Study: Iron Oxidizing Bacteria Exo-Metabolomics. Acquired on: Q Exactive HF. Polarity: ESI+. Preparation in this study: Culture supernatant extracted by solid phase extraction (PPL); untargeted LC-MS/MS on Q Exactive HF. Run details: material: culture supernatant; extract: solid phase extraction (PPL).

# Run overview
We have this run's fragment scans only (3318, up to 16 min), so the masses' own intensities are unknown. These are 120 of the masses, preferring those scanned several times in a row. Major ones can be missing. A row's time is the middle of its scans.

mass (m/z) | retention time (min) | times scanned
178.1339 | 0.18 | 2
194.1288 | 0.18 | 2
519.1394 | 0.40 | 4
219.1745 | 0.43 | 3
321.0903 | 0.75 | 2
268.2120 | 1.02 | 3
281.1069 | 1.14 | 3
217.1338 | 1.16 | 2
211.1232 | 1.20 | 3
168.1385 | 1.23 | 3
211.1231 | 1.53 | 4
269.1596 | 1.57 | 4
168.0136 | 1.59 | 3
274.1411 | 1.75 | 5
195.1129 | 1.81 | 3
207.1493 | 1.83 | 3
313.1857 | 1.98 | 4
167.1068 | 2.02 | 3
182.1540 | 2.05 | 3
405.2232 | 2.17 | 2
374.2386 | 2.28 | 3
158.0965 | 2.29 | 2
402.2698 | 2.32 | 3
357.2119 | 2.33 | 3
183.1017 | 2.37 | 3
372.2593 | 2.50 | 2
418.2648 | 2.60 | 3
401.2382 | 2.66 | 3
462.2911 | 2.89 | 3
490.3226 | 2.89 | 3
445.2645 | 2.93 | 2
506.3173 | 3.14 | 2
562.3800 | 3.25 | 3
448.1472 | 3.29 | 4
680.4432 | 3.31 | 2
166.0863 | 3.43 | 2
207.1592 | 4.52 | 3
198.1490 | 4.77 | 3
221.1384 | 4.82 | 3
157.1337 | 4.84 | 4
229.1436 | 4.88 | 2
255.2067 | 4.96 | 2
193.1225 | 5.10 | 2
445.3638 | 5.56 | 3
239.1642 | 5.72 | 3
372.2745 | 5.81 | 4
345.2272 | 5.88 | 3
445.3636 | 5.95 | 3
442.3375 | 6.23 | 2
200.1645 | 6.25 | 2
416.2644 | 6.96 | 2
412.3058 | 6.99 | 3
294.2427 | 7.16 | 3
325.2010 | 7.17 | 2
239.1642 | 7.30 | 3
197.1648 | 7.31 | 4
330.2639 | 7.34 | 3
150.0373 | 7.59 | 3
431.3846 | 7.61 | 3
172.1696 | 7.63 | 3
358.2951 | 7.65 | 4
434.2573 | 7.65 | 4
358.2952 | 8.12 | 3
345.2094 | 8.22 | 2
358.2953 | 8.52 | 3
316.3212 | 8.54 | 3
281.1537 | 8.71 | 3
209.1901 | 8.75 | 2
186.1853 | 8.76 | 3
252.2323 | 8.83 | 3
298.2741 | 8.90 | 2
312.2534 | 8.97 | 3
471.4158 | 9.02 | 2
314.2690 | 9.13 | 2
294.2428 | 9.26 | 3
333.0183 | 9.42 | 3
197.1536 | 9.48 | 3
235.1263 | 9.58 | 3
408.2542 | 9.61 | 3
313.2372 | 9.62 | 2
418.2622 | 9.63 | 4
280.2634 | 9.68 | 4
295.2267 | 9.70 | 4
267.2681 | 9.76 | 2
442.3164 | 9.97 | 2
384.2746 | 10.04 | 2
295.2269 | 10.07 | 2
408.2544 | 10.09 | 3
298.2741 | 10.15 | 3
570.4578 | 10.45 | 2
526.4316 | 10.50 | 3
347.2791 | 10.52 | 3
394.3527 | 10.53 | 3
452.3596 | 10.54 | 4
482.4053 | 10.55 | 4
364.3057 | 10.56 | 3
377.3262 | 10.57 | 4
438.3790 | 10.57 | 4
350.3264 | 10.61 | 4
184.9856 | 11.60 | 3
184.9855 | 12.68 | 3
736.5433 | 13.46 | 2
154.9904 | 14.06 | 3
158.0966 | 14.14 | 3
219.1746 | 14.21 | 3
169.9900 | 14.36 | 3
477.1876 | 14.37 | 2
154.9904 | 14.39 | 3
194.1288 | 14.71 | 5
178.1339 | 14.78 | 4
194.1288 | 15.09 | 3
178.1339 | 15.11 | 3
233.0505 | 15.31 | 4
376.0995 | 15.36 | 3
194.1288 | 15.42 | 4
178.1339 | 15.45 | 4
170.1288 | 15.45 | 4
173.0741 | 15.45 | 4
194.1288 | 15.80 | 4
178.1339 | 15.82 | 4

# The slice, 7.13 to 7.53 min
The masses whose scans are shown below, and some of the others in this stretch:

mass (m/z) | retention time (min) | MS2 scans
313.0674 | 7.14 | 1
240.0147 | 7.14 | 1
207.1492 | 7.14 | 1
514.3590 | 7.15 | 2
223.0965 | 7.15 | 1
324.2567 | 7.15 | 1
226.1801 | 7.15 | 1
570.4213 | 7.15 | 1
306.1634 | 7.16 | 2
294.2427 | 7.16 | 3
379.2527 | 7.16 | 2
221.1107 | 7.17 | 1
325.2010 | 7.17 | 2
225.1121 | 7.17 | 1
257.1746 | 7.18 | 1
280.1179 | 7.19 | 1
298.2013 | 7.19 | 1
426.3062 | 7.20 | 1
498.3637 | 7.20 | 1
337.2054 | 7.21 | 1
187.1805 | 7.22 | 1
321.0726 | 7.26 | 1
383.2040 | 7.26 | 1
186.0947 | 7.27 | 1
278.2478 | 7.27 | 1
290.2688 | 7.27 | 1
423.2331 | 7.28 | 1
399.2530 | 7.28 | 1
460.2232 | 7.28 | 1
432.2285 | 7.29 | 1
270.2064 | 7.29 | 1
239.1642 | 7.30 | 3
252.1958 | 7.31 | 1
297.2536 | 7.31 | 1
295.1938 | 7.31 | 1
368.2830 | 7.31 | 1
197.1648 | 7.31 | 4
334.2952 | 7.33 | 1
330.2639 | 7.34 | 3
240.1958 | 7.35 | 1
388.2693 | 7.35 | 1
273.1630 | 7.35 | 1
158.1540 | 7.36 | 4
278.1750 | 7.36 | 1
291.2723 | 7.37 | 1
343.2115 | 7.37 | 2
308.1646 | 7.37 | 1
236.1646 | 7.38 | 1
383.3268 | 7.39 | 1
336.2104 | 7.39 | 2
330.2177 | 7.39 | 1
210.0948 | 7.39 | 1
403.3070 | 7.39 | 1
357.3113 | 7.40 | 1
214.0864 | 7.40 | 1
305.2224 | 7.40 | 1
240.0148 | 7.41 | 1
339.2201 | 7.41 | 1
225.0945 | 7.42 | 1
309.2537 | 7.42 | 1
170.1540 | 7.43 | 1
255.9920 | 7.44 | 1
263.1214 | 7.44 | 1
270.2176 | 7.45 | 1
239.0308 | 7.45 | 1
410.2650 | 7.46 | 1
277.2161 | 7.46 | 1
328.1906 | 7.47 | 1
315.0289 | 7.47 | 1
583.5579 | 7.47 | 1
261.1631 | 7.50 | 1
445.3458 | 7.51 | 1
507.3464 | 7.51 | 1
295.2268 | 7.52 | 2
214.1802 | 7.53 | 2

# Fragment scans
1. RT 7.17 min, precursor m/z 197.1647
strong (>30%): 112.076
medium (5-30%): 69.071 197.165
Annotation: [M+H]+ of C11H20N2O, probably di(piperidin-1-yl)methanone, O=C(N1CCCCC1)N1CCCCC1.
Assigned peaks:
197.165 C11H21N2O+ precursor
112.076 C6H10NO+ (piece *C(=O)N1CCCCC1)
69.071 C5H9+
Chance of each structure for C11H20N2O [M+H]+:
di(piperidin-1-yl)methanone, O=C(N1CCCCC1)N1CCCCC1, p=0.75
none of these, p=0.25

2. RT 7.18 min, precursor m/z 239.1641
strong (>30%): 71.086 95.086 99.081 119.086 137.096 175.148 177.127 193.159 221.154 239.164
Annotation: Composition C14H23O3+; not identified further.
Assigned peaks:
239.164 C14H23O3+ precursor
221.154 C14H21O2+ (loss of H2O)
193.159 C13H21O+ (loss of CH2O2)
177.127 C12H17O+ (loss of C2H6O2)
175.148 C13H19+ (loss of CH2O2 + H2O)
137.096 C9H13O+
119.086 C9H11+
99.081 C6H11O+
95.086 C7H11+
71.086 C5H11+

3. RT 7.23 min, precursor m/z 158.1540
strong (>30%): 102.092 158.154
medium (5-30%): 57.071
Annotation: C9H20NO+; most likely C9H19NO as [M+H]+. No structure assigned.
Assigned peaks:
158.154 C9H20NO+ precursor
102.092 C5H12NO+ (loss of C4H8)
57.071 C4H9+

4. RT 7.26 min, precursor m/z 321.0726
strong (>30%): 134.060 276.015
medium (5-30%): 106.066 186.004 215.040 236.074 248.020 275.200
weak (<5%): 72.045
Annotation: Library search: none. Formula candidates: C15H17N2O2S2+ 0.79. If right, neutral C15H16N2O2S2, [M+H]+. Under C15H17N2O2S2+: fragment formulas: 276.015 C13H10NO2S2+, 248.020 C12H10NOS2+, 236.074 C12H14NO2S+, 186.004 C7H8NOS2+, 134.060 C8H8NO+, 106.066 C7H8N+, 72.045 C3H6NO+. Mass differences fit C2H7N to 276.015.

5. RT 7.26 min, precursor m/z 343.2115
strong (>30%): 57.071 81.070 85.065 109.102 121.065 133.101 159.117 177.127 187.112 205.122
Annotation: C18H31O6+; most likely C18H30O6 as [M+H]+. No structure assigned.
Assigned peaks:
187.112 C13H15O+
177.127 C12H17O+
159.117 C12H15+
133.101 C10H13+
121.065 C8H9O+
109.102 C8H13+
85.065 C5H9O+
81.070 C6H9+
57.071 C4H9+

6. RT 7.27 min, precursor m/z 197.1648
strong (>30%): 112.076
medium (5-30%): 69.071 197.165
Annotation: [M+H]+ of C11H20N2O, probably di(piperidin-1-yl)methanone, O=C(N1CCCCC1)N1CCCCC1.
Assigned peaks:
197.165 C11H21N2O+ precursor
112.076 C6H10NO+ (piece *C(=O)N1CCCCC1)
69.071 C5H9+
Chance of each structure for C11H20N2O [M+H]+:
di(piperidin-1-yl)methanone, O=C(N1CCCCC1)N1CCCCC1, p=0.75
none of these, p=0.25

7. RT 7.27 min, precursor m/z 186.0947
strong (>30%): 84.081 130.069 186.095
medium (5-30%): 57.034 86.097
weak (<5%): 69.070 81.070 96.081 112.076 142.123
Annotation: Composition C9H16NOS+; not identified further.
Assigned peaks:
186.095 C9H16NOS+ precursor
142.123 C8H16NO+ (loss of CS)
130.069 C6H12NS+ (loss of C3H4O)
112.076 C6H10NO+ (loss of C3H6S)
96.081 C6H10N+ (loss of C3H6OS)
86.097 C5H12N+ (loss of C4H4OS)
84.081 C5H10N+
81.070 C6H9+
69.070 C5H9+
57.034 C3H5O+

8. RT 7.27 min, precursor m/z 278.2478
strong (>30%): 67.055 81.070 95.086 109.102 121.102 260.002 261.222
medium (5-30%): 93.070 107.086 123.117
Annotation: Composition C18H32NO+; not identified further.
Assigned peaks:
261.222 C18H29O+ (loss of NH3)
123.117 C9H15+
121.102 C9H13+
109.102 C8H13+
107.086 C8H11+
95.086 C7H11+
93.070 C7H9+
81.070 C6H9+
67.055 C5H7+

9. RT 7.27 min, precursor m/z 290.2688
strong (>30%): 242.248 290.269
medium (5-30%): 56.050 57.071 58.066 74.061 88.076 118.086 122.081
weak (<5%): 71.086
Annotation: C16H36NO3+; most likely C16H35NO3 as [M+H]+. No structure assigned. Likely class: Organonitrogen compounds.
Assigned peaks:
290.269 C16H36NO3+ precursor
242.248 C15H32NO+ (loss of CH4O2)
122.081 C4H12NO3+
118.086 C5H12NO2+
88.076 C4H10NO+
74.061 C3H8NO+
71.086 C5H11+
58.066 C3H8N+
57.071 C4H9+
56.050 C3H6N+
Chance of each structure for C16H35NO3 [M+H]+:
N,N-bis(2-hydroxyethyl)dodecan-1-amine oxide, CCCCCCCCCCCC[N+]([O-])(CCO)CCO, p=0.49
none of these, p=0.51

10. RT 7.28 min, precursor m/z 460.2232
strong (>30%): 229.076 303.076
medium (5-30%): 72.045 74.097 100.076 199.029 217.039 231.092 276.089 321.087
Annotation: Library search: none. No formula scored well. Small ions: 100.076 C5H10NO+, 74.097 C4H12N+, 72.045 C3H6NO+.

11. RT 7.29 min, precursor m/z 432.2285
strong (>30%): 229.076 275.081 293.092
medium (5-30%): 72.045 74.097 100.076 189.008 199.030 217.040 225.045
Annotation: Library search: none. No formula scored well. Small ions: 100.076 C5H10NO+, 74.097 C4H12N+, 72.045 C3H6NO+.

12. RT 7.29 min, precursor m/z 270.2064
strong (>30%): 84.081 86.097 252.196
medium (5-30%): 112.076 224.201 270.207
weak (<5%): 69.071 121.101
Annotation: C15H28NO3+; most likely C15H27NO3 as [M+H]+. No structure assigned. Likely class: Fatty Acyls.
Assigned peaks:
270.207 C15H28NO3+ precursor
252.196 C15H26NO2+ (loss of H2O)
224.201 C14H26NO+ (loss of CH2O2)
121.101 C9H13+
112.076 C6H10NO+
86.097 C5H12N+
84.081 C5H10N+
69.071 C5H9+
Chance of each structure for C15H27NO3 [M+H]+:
10-oxo-10-piperidin-1-yldecanoic acid, O=C(O)CCCCCCCCC(=O)N1CCCCC1 (in silico), p=0.21
none of these, p=0.79

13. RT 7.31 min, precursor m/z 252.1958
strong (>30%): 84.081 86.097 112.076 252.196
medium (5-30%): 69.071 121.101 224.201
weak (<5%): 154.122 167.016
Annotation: Elutes with scan 12, and the two masses fit one molecule, C15H27NO3, as [M+H]+ there and [M+H-H2O]+ here. So this ion is probably C15H26NO2+.
Assigned peaks:
252.196 C15H26NO2+ precursor
224.201 C14H26NO+ (loss of CO)
154.122 C9H16NO+ (loss of C6H10O)
121.101 C9H13+
112.076 C6H10NO+
86.097 C5H12N+
84.081 C5H10N+
69.071 C5H9+

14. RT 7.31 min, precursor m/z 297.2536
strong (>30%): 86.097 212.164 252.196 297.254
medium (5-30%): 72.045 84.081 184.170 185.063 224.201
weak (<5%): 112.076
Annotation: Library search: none. No formula scored well. Mass differences fit C2H7N to 252.196. Small ions: 86.097 C5H12N+, 84.081 C5H10N+, 72.045 C3H6NO+.

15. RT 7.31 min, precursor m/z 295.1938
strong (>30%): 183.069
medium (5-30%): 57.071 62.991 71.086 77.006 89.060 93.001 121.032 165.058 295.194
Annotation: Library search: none. No formula scored well. Small ions: 89.060 C4H9O2+, 71.086 C5H11+.

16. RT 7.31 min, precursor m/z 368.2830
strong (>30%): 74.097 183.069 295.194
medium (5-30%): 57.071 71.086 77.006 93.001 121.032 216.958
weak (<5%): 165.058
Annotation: Ion formula probably C18H42NO4S+.
Assigned peaks:
295.194 C14H31O4S+ (loss of C4H11N)
183.069 C6H15O4S+
165.058 C6H13O3S+
121.032 C4H9O2S+
93.001 C2H5O2S+
77.006 C2H5OS+
74.097 C4H12N+
71.086 C5H11+
57.071 C4H9+

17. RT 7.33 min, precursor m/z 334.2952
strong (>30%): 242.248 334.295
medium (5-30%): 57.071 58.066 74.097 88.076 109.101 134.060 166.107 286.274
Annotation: Composition C18H40NO4+; not identified further.
Assigned peaks:
334.295 C18H40NO4+ precursor
286.274 C17H36NO2+ (loss of CH4O2)
242.248 C15H32NO+ (loss of C3H8O3)
166.107 C6H16NO4+
109.101 C8H13+
88.076 C4H10NO+
74.097 C4H12N+
58.066 C3H8N+
57.071 C4H9+
Chance of each structure:
CCCCCCCCCCCC[N+](CO)(CCO)CC(O)CO as [M]+ (in silico), p=0.09
CCCCCCCCCCCC[N+](CCO)(CCO)CC(O)O as [M]+ (in silico), p=0.04
3-[2,3-dihydroxypropyl(dodecyl)amino]propane-1,2-diol, CCCCCCCCCCCCN(CC(O)CO)CC(O)CO as [M+H]+, p=0.03
none of these, p=0.84

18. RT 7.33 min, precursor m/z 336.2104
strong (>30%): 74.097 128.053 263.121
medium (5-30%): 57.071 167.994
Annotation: Ion formula probably C18H30N3OS+.
Assigned peaks:
263.121 C14H19N2OS+ (loss of C4H11N)
128.053 C6H10NS+
74.097 C4H12N+
57.071 C4H9+
Chance of each structure for C18H29N3OS [M+H]+:
1-(4-acetylphenyl)-3-[5-(diethylamino)pentan-2-yl]thiourea, CCN(CC)CCCC(C)NC(=S)Nc1ccc(C(C)=O)cc1, p=0.17
none of these, p=0.83

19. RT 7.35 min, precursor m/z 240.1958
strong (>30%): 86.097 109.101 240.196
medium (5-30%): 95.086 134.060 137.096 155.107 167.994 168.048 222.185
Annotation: Composition C14H26NO2+; not identified further.
Assigned peaks:
240.196 C14H26NO2+ precursor
222.185 C14H24NO+ (loss of H2O)
155.107 C9H15O2+ (loss of C5H11N)
137.096 C9H13O+
109.101 C8H13+
95.086 C7H11+
86.097 C5H12N+

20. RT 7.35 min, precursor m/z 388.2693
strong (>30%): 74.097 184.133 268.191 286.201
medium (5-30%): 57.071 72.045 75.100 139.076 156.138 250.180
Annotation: C20H38NO6+; most likely C20H37NO6 as [M+H]+. No structure assigned.
Assigned peaks:
286.201 C15H28NO4+
268.191 C15H26NO3+
184.133 C10H18NO2+
156.138 C9H18NO+
139.076 C8H11O2+
74.097 C4H12N+
72.045 C3H6NO+
57.071 C4H9+

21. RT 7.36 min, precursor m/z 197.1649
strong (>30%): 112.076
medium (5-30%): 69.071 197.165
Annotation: [M+H]+ of C11H20N2O, probably di(piperidin-1-yl)methanone, O=C(N1CCCCC1)N1CCCCC1.
Assigned peaks:
197.165 C11H21N2O+ precursor
112.076 C6H10NO+ (piece *C(=O)N1CCCCC1)
69.071 C5H9+
Chance of each structure for C11H20N2O [M+H]+:
di(piperidin-1-yl)methanone, O=C(N1CCCCC1)N1CCCCC1, p=0.75
none of these, p=0.25

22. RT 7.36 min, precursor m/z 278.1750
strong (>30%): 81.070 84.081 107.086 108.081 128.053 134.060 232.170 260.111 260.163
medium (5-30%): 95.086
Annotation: C16H24NO3+; most likely C16H23NO3 as [M+H]+. No structure assigned.
Assigned peaks:
232.170 C15H22NO+ (loss of CH2O2)
134.060 C8H8NO+
108.081 C7H10N+
107.086 C8H11+
95.086 C7H11+
84.081 C5H10N+
81.070 C6H9+

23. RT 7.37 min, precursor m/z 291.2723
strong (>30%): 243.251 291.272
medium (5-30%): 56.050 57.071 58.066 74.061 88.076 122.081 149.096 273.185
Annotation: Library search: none. No formula scored well. Small ions: 88.076 C4H10NO+, 74.061 C3H8NO+.

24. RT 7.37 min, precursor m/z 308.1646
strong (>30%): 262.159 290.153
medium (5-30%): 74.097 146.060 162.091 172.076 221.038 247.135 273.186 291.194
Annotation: Composition C20H22NO2+; not identified further.
Assigned peaks:
262.159 C19H20N+ (loss of CH2O2)
247.135 C18H17N+•
172.076 C11H10NO+
162.091 C10H12NO+
146.060 C9H8NO+
74.097 C4H12N+

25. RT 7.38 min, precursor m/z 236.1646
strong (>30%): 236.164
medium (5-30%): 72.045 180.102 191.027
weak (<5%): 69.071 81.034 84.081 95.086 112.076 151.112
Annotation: Composition C14H22NO2+; not identified further.
Assigned peaks:
236.164 C14H22NO2+ precursor
180.102 C10H14NO2+ (loss of C4H8)
151.112 C10H15O+ (loss of C4H7NO)
112.076 C6H10NO+
95.086 C7H11+
84.081 C5H10N+
81.034 C5H5O+
72.045 C3H6NO+
69.071 C5H9+

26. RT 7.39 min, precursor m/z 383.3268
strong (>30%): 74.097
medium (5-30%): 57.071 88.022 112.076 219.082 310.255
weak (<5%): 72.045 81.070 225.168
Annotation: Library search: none. Formula candidates: C22H43N2O3+ 0.53. If right, neutral C22H42N2O3, [M+H]+. Under C22H43N2O3+: assigned ions: 112.076 C6H10NO+, 81.070 C6H9+, 74.097 C4H12N+, 72.045 C3H6NO+, 57.071 C4H9+.

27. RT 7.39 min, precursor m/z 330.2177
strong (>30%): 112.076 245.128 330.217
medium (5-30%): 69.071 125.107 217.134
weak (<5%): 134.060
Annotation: Ion formula probably C19H28N3O2+.
Assigned peaks:
330.217 C19H28N3O2+ precursor
245.128 C14H17N2O2+ (loss of C5H11N)
217.134 C13H17N2O+
134.060 C8H8NO+
125.107 C7H13N2+
112.076 C6H10NO+
69.071 C5H9+
Chance of each structure for C19H27N3O2 [M+H]+:
CN(C(=O)N1CCCCC1)c1ccc(C(=O)N2CCCCC2)cc1 (in silico), p=0.15
none of these, p=0.85

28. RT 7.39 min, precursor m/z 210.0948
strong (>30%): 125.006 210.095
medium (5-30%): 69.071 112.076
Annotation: C11H16NOS+; most likely C11H15NOS as [M+H]+. No structure assigned.
Assigned peaks:
210.095 C11H16NOS+ precursor
125.006 C6H5OS+ (loss of C5H11N)
112.076 C6H10NO+ (loss of C5H6S)
69.071 C5H9+
Chance of each structure for C11H15NOS [M+H]+:
(4-methylthiophen-2-yl)-piperidin-1-ylmethanone, Cc1csc(C(=O)N2CCCCC2)c1, p=0.16
(5-methylthiophen-2-yl)-piperidin-1-ylmethanone, Cc1ccc(C(=O)N2CCCCC2)s1, p=0.04
none of these, p=0.80

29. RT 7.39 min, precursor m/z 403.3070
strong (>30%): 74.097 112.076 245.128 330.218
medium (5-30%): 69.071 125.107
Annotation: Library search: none. No formula scored well. Small ions: 125.107 C7H13N2+, 112.076 C6H10NO+, 74.097 C4H12N+, 69.071 C5H9+.

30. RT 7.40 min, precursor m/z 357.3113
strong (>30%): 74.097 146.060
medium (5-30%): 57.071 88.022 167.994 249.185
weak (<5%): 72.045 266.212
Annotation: Ion formula probably C20H41N2O3+. This ion alone may not settle the call.
Assigned peaks:
74.097 C4H12N+
72.045 C3H6NO+
57.071 C4H9+

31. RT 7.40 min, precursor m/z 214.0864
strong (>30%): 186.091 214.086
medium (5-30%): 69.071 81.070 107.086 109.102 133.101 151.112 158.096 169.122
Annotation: Ion formula probably C13H12NO2+.
Assigned peaks:
214.086 C13H12NO2+ precursor
186.091 C12H12NO+ (loss of CO)
158.096 C11H12N+ (loss of C2O2)

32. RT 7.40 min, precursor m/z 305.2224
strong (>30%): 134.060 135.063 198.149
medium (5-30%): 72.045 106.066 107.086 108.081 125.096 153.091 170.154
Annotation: [M+H]+ of C18H28N2O2; a weak lead is N,N,N'-trimethyl-N'-phenylnonanediamide, CN(C)C(=O)CCCCCCCC(=O)N(C)c1ccccc1 or something close to it.
Assigned peaks:
198.149 C11H20NO2+
170.154 C10H20NO+
153.091 C9H13O2+
134.060 C8H8NO+
125.096 C8H13O+
108.081 C7H10N+
107.086 C8H11+
106.066 C7H8N+
72.045 C3H6NO+
Chance of each structure for C18H28N2O2 [M+H]+:
N,N,N'-trimethyl-N'-phenylnonanediamide, CN(C)C(=O)CCCCCCCC(=O)N(C)c1ccccc1, p=0.37
none of these, p=0.63

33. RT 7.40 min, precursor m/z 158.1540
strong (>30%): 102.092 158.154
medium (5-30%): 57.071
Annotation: C9H20NO+; most likely C9H19NO as [M+H]+. No structure assigned.
Assigned peaks:
158.154 C9H20NO+ precursor
102.092 C5H12NO+ (loss of C4H8)
57.071 C4H9+

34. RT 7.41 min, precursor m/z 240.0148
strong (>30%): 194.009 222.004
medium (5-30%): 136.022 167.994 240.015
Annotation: Tentatively 2-(1,3-benzothiazol-2-ylsulfanyl)propanoic acid, CC(Sc1nc2ccccc2s1)C(=O)O (C10H9NO2S2, [M+H]+). Likely class: Benzothiazoles.
Assigned peaks:
240.015 C10H10NO2S2+ precursor
222.004 C10H8NOS2+ (loss of H2O)
194.009 C9H8NS2+ (loss of CH2O2)
167.994 C7H6NS2+ (loss of C3H4O2)
136.022 C7H6NS+
Chance of each structure for C10H9NO2S2 [M+H]+:
2-(1,3-benzothiazol-2-ylsulfanyl)propanoic acid, CC(Sc1nc2ccccc2s1)C(=O)O, p=0.55
none of these, p=0.45

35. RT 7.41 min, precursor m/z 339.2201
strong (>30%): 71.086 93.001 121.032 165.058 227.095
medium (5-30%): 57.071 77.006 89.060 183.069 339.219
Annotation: C16H35O5S+; most likely C16H34O5S as [M+H]+. No structure assigned.
Assigned peaks:
339.219 C16H35O5S+ precursor
227.095 C8H19O5S+
183.069 C6H15O4S+
165.058 C6H13O3S+
121.032 C4H9O2S+
93.001 C2H5O2S+
89.060 C4H9O2+
77.006 C2H5OS+
71.086 C5H11+
57.071 C4H9+

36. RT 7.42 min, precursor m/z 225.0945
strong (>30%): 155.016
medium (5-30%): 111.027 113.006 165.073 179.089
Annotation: Composition C12H17O2S+; not identified further.
Assigned peaks:
179.089 C11H15S+ (loss of CH2O2)
165.073 C10H13S+ (loss of C2H4O2)
155.016 C7H7O2S+ (loss of C5H10)
113.006 C5H5OS+
111.027 C6H7S+

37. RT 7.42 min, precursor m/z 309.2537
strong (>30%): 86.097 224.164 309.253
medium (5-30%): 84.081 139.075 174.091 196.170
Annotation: Tentatively 1,8-di(piperidin-1-yl)octane-1,8-dione, O=C(CCCCCCC(=O)N1CCCCC1)N1CCCCC1 (C18H32N2O2, [M+H]+).
Assigned peaks:
309.253 C18H33N2O2+ precursor
224.164 C13H22NO2+ (loss of C5H11N)
196.170 C12H22NO+
139.075 C8H11O2+
86.097 C5H12N+
84.081 C5H10N+
Chance of each structure for C18H32N2O2 [M+H]+:
1,8-di(piperidin-1-yl)octane-1,8-dione, O=C(CCCCCCC(=O)N1CCCCC1)N1CCCCC1, p=0.55
none of these, p=0.45

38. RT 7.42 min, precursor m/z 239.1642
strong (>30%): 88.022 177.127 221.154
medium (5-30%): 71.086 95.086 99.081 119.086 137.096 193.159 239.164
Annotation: Composition C14H23O3+; not identified further.
Assigned peaks:
239.164 C14H23O3+ precursor
221.154 C14H21O2+ (loss of H2O)
193.159 C13H21O+ (loss of CH2O2)
177.127 C12H17O+ (loss of C2H6O2)
137.096 C9H13O+
119.086 C9H11+
99.081 C6H11O+
95.086 C7H11+
71.086 C5H11+

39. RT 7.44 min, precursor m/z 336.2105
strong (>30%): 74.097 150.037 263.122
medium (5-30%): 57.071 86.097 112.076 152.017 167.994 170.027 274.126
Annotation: C18H30N3OS+; most likely C18H29N3OS as [M+H]+. No structure assigned.
Assigned peaks:
263.122 C14H19N2OS+ (loss of C4H11N)
152.017 C7H6NOS+
150.037 C8H8NS+
112.076 C6H10NO+
86.097 C5H12N+
74.097 C4H12N+
57.071 C4H9+
Chance of each structure for C18H29N3OS [M+H]+:
CCN(CC)CCCCCCNc1cc(OC)cc2scnc12, p=0.34
1-(4-acetylphenyl)-3-[5-(diethylamino)pentan-2-yl]thiourea, CCN(CC)CCCC(C)NC(=S)Nc1ccc(C(C)=O)cc1, p=0.17
CC(C)CN1C2CCCC1CC(NC(=S)NCc1ccco1)C2, p=0.04
CCC1CN(CC(=O)NCCN(CC)CC)c2ccccc2S1, p=0.03
none of these, p=0.42

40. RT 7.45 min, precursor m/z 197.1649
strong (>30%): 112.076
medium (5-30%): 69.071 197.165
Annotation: [M+H]+ of C11H20N2O, probably di(piperidin-1-yl)methanone, O=C(N1CCCCC1)N1CCCCC1.
Assigned peaks:
197.165 C11H21N2O+ precursor
112.076 C6H10NO+ (piece *C(=O)N1CCCCC1)
69.071 C5H9+
Chance of each structure for C11H20N2O [M+H]+:
di(piperidin-1-yl)methanone, O=C(N1CCCCC1)N1CCCCC1, p=0.75
none of these, p=0.25

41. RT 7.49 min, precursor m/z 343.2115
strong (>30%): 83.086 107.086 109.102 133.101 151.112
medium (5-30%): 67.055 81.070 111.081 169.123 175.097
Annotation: Composition C18H31O6+; not identified further.
Assigned peaks:
175.097 C8H15O4+
169.123 C10H17O2+
151.112 C10H15O+
133.101 C10H13+
111.081 C7H11O+
109.102 C8H13+
107.086 C8H11+
83.086 C6H11+
81.070 C6H9+
67.055 C5H7+

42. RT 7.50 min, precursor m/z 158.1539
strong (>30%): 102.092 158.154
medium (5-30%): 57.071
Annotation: C9H20NO+; most likely C9H19NO as [M+H]+. No structure assigned.
Assigned peaks:
158.154 C9H20NO+ precursor
102.092 C5H12NO+ (loss of C4H8)
57.071 C4H9+

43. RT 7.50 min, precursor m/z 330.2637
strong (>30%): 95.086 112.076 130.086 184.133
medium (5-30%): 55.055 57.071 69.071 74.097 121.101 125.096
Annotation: Composition C18H36NO4+; not identified further.
Assigned peaks:
184.133 C10H18NO2+
125.096 C8H13O+
121.101 C9H13+
95.086 C7H11+
69.071 C5H9+
57.071 C4H9+
55.055 C4H7+

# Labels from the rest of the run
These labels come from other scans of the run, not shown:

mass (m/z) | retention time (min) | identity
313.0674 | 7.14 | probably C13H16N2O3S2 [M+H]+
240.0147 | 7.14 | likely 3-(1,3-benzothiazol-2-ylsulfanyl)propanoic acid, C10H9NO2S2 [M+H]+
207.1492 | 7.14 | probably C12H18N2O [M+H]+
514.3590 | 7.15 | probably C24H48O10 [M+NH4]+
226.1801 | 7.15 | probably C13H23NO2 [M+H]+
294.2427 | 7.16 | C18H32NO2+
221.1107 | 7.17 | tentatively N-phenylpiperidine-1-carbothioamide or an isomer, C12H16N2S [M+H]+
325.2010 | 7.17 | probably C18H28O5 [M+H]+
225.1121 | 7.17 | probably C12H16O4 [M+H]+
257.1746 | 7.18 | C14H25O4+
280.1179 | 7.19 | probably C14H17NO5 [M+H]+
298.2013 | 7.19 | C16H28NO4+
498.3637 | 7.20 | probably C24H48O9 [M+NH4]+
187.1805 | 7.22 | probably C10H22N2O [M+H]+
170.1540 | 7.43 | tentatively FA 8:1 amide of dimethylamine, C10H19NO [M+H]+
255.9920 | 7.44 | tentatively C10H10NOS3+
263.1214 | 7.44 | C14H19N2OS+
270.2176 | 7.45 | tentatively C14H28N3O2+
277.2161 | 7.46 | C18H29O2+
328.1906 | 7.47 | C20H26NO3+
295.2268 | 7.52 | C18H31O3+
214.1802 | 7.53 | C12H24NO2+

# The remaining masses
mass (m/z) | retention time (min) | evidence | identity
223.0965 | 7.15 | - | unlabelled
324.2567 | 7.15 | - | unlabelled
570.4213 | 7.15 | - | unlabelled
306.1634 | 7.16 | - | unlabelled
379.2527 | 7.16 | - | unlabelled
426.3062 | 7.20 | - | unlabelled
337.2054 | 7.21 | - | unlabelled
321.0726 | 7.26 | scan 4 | unlabelled
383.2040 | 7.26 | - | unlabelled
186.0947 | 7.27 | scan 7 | C9H16NOS+
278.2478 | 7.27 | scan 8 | C18H32NO+
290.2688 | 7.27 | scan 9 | probably C16H35NO3 [M+H]+
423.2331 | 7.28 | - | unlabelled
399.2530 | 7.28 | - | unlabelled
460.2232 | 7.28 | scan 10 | unlabelled
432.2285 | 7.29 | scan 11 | unlabelled
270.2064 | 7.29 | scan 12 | probably C15H27NO3 [M+H]+
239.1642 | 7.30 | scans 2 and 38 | C14H23O3+
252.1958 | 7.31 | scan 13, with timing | probably [M+H-H2O]+ of the molecule that gives 270.2064 (C15H27NO3)
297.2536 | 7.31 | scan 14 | unlabelled
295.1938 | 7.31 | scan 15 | unlabelled
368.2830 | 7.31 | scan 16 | tentatively C18H42NO4S+
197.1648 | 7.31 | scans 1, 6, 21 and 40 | likely di(piperidin-1-yl)methanone, C11H20N2O [M+H]+, usually a lab contaminant
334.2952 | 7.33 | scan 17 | C18H40NO4+
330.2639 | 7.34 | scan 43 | C18H36NO4+
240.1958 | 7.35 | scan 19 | C14H26NO2+
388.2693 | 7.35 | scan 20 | probably C20H37NO6 [M+H]+
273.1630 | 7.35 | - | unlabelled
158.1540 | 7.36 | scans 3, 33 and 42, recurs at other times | probably C9H19NO [M+H]+ (perhaps background, or a peak's tail)
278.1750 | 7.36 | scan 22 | probably C16H23NO3 [M+H]+
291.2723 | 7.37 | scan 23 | unlabelled
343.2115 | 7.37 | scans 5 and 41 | probably C18H30O6 [M+H]+
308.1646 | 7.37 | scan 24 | C20H22NO2+
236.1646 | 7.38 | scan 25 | C14H22NO2+
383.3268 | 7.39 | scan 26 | unlabelled
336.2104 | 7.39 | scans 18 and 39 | probably C18H29N3OS [M+H]+
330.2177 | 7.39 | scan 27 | tentatively C19H28N3O2+
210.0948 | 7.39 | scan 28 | probably C11H15NOS [M+H]+
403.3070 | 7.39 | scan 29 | unlabelled
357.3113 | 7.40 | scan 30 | tentatively C20H41N2O3+
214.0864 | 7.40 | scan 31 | tentatively C13H12NO2+
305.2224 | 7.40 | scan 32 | tentatively N,N,N'-trimethyl-N'-phenylnonanediamide or an isomer, C18H28N2O2 [M+H]+
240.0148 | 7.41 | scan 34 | tentatively 2-(1,3-benzothiazol-2-ylsulfanyl)propanoic acid, C10H9NO2S2 [M+H]+
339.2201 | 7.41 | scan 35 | probably C16H34O5S [M+H]+
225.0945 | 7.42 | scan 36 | C12H17O2S+
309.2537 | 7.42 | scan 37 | tentatively 1,8-di(piperidin-1-yl)octane-1,8-dione, C18H32N2O2 [M+H]+
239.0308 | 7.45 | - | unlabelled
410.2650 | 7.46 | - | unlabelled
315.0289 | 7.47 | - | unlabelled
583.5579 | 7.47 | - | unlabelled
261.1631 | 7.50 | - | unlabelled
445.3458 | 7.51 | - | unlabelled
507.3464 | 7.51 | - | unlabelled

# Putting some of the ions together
- At 7.29 min, 2 masses probably come from one molecule, C15H27NO3: 270.2064 [M+H]+ and 252.1958 [M+H-H2O]+.